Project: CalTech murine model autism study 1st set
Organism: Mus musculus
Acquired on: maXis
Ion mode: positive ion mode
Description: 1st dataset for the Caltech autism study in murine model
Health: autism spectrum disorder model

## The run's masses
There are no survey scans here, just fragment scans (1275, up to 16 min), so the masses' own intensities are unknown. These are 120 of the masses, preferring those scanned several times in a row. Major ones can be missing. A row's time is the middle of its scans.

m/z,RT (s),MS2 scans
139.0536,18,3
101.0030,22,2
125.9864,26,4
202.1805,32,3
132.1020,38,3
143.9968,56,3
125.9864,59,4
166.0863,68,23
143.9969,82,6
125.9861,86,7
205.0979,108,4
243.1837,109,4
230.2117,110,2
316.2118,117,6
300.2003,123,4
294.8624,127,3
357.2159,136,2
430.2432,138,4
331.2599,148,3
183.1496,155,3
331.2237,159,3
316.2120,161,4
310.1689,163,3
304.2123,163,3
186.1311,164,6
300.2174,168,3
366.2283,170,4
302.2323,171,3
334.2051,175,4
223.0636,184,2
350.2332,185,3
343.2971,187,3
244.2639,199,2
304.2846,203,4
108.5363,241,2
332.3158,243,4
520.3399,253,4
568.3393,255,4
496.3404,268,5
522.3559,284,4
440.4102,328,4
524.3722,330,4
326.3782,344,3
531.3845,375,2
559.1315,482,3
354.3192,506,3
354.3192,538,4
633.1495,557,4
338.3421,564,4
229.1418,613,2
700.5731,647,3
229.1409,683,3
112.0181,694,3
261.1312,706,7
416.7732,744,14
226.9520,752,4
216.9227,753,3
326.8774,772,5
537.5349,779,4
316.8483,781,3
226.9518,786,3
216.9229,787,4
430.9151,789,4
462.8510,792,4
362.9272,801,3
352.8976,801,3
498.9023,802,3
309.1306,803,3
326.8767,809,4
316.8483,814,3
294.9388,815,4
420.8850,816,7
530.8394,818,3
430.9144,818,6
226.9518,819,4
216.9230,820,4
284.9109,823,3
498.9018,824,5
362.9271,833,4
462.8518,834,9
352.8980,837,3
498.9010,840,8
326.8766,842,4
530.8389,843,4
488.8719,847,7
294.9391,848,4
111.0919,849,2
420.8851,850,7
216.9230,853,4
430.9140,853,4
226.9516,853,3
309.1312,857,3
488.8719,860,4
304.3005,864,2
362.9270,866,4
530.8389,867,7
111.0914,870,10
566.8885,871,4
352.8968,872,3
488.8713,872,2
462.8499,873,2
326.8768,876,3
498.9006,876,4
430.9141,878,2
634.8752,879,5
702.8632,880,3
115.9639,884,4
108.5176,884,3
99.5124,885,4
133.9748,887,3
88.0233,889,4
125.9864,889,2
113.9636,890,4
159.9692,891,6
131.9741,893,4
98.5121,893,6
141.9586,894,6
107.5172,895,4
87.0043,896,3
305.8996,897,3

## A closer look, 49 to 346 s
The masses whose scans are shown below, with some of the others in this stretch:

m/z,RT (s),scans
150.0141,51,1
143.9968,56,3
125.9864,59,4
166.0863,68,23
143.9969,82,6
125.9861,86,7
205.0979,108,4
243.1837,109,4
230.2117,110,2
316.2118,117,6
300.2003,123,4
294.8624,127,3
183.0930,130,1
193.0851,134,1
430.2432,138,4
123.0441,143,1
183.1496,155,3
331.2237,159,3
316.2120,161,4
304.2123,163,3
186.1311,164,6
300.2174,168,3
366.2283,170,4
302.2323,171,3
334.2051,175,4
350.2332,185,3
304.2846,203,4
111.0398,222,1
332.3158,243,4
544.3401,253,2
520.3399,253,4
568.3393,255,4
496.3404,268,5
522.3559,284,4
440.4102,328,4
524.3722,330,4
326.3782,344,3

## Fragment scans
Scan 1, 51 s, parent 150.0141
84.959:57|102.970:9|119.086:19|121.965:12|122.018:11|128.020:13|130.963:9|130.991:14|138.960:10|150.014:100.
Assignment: Neutral losses: CO to 122.018. No confident formula. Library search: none.

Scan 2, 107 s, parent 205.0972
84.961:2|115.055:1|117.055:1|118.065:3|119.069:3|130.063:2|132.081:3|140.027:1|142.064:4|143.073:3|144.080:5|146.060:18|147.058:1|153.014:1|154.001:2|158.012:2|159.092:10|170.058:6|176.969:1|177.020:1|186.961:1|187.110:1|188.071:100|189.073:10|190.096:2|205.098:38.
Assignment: C11H12N2O2, seen as [M+H]+. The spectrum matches Tryptophan, NC(Cc1c[nH]c2ccccc12)C(=O)O (MSI level 2). The isomer O=C(O)CNCc1c[nH]c2ccccc12 fits about as well. Compound class: Organoheterocyclic compounds / Indoles and derivatives.
Peak formulas, by exact mass: 205.098 precursor; 188.071 C11H10NO2+ (loss of NH3); 170.058 C11H8NO+ (loss of H2O + NH3); 159.092 C10H11N2+ (loss of CH2O2); 146.060 C9H8NO+ (loss of C2H5NO); 144.080 C10H10N+ (loss of CH3NO2); 132.081 C9H10N+ (loss of C2H3NO2); 118.065 C8H8N+ (loss of C3H5NO2)

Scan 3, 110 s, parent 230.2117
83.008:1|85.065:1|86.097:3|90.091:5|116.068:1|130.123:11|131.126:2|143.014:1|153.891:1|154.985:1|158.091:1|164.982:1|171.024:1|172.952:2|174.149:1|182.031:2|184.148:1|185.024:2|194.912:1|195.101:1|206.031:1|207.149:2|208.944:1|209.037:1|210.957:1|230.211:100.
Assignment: C13H28NO2+; most likely C13H27NO2 as [M+H]+. No structure assigned. (p = 0.91).
Peak formulas, by exact mass: 230.211 precursor; 174.149 C9H20NO2+ (loss of C4H8); 130.123 C7H16NO+; 90.091 C4H12NO+; 86.097 C5H12N+; 85.065 C5H9O+
Chance of each structure for C13H27NO2 [M+H]+: 0.20 1-(4-hydroxybutyl)-2,2,6,6-tetramethylpiperidin-4-ol, CC1(C)CC(O)CC(C)(C)N1CCCCO; 0.04 1-(2-ethoxyethyl)-2,2,6,6-tetramethylpiperidin-4-ol, CCOCCN1C(C)(C)CC(O)CC1(C)C; 0.76 something else

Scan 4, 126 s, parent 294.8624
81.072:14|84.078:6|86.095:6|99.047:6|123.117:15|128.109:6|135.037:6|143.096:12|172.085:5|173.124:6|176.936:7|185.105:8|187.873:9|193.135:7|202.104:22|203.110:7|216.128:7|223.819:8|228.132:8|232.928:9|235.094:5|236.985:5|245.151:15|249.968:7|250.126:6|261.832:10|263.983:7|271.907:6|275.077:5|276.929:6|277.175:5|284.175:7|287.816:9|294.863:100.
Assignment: No confident formula. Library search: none.

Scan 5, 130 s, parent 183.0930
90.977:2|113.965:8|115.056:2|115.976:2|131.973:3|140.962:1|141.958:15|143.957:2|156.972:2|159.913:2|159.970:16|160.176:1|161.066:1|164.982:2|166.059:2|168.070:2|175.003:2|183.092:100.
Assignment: Likely inorganic or metal-containing ion. (p = 0.80)

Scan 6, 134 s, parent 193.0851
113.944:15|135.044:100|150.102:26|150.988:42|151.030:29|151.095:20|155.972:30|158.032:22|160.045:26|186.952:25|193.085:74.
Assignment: Best ion formula, uncertain: C11H13O3+.

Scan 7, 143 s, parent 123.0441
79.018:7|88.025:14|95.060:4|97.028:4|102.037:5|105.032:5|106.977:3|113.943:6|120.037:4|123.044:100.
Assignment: Best ion formula, uncertain: C7H7O2+.

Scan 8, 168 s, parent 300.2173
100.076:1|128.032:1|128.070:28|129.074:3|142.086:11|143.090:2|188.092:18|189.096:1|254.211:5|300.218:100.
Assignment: C16H30NO4+; most likely C16H29NO4 as [M+H]+. No structure assigned. (p = 0.99). Likely class: Carboxylic acids and derivatives.
Peak formulas, by exact mass: 300.218 precursor; 254.211 C15H28NO2+ (loss of CH2O2); 188.092 C8H14NO4+; 142.086 C7H12NO2+; 128.070 C6H10NO2+
Chance of each structure for C16H29NO4 [M+H]+: 0.22 4-(2-ethylhexoxy)-4-oxo-2-pyrrolidin-1-ylbutanoic acid, CCCCC(CC)COC(=O)CC(C(=O)O)N1CCCC1; 0.08 CCCCC(CC)COC(=O)CCN1CCCC1C(=O)O (in silico); 0.70 something else

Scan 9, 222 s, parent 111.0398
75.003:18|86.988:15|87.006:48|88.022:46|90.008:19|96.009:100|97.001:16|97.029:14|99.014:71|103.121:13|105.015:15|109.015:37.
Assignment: No confident formula. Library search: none.

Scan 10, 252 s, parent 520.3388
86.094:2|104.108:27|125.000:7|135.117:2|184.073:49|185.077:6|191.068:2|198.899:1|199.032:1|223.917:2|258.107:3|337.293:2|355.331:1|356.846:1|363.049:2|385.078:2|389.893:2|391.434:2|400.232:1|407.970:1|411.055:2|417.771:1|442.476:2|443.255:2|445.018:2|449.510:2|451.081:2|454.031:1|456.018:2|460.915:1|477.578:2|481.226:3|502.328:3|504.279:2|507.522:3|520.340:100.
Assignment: Level 3: LPC 18:2 | C26H50NO7P | [M+H]+.
Peak formulas, by exact mass: 520.340 precursor; 502.328 C26H49NO6P+ (loss of H2O); 184.073 C5H15NO4P+; 125.000 C2H6O4P+; 104.108 C5H14NO+

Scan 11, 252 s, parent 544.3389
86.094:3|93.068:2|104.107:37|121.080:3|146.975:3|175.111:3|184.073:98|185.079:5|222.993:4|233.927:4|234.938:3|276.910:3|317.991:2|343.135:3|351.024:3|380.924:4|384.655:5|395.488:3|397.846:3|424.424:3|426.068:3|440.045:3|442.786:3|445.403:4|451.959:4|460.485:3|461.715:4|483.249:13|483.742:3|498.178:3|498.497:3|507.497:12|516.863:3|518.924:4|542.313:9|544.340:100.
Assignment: Lipid: LPC 20:4 (C28H50NO7P, [M+H]+).
Peak formulas, by exact mass: 544.340 precursor; 184.073 C5H15NO4P+; 104.107 C5H14NO+

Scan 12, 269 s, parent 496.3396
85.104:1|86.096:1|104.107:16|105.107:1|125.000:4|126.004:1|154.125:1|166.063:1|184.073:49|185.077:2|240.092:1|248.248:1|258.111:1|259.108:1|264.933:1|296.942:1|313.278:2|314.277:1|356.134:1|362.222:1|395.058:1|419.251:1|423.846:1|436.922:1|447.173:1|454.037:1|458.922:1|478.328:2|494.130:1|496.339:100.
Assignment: Fragments are those of a lysophosphatidylcholine. Mass fits LPC 16:0, C24H50NO7P, as [M+H]+.
Peak formulas, by exact mass: 496.339 precursor; 184.073 C5H15NO4P+; 125.000 C2H6O4P+; 104.107 C5H14NO+

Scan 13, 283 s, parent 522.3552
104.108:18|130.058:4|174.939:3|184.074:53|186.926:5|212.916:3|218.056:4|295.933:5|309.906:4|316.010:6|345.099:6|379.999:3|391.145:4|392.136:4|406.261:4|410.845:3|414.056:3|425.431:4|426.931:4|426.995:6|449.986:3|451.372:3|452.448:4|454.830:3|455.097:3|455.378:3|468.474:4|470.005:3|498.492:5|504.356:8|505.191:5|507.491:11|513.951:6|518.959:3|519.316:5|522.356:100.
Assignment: LPC 18:1, C26H52NO7P, [M+H]+; lysophosphatidylcholine by its class-specific fragments.
Peak formulas, by exact mass: 522.356 precursor; 218.056 C8H13NO4P+; 104.108 C5H14NO+

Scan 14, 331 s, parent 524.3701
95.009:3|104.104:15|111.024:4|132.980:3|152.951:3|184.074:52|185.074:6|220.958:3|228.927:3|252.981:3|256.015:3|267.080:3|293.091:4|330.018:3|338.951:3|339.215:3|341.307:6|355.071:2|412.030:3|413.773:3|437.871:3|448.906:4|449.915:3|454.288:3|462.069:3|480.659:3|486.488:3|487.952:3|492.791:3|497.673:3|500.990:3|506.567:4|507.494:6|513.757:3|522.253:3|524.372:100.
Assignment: Ion formula C26H55NO7P+; adduct and structure open. (p = 0.99). Likely class: Glycerophospholipids.
Peak formulas, by exact mass: 524.372 precursor; 454.288 C21H45NO7P+ (loss of C5H10); 341.307 C24H39N+•

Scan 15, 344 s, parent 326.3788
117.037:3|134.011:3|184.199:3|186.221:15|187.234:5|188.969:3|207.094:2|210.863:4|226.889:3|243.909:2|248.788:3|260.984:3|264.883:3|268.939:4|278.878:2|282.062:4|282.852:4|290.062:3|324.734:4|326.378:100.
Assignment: Tentatively Didecyl-dimethylammonium, CCCCCCCCCC[N+](C)(C)CCCCCCCCCC or a related isomer (C22H48N, [M]+).

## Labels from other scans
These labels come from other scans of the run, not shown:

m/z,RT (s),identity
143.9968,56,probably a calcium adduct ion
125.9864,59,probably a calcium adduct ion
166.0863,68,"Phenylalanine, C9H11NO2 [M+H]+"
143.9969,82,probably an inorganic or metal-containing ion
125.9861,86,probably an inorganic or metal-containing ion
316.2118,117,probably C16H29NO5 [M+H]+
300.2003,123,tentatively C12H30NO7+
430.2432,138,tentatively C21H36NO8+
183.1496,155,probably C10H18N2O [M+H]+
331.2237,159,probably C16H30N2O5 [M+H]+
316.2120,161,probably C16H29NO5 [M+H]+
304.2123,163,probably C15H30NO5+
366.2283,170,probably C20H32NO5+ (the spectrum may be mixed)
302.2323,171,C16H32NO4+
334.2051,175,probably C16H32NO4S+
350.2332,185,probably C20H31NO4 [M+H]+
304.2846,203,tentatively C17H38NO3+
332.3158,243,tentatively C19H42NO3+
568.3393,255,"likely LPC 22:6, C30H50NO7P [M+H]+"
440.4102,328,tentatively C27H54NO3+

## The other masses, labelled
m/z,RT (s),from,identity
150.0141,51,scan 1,unknown
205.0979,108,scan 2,"putatively Tryptophan or an isomer, C11H12N2O2 [M+H]+"
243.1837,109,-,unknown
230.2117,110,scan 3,probably C13H27NO2 [M+H]+
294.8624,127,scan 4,unknown
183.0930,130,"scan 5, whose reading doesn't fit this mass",unknown
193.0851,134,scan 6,tentatively C11H13O3+
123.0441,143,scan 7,tentatively C7H7O2+
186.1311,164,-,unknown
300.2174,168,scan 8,probably C16H29NO4 [M+H]+
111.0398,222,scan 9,unknown
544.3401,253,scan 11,"LPC 20:4, C28H50NO7P [M+H]+"
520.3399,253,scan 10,"LPC 18:2, C26H50NO7P [M+H]+"
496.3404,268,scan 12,"LPC 16:0, C24H50NO7P [M+H]+"
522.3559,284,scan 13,"LPC 18:1, C26H52NO7P [M+H]+"
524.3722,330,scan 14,C26H55NO7P+
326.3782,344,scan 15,"tentatively Didecyl-dimethylammonium or an isomer, C22H48N [M]+, usually a lab contaminant"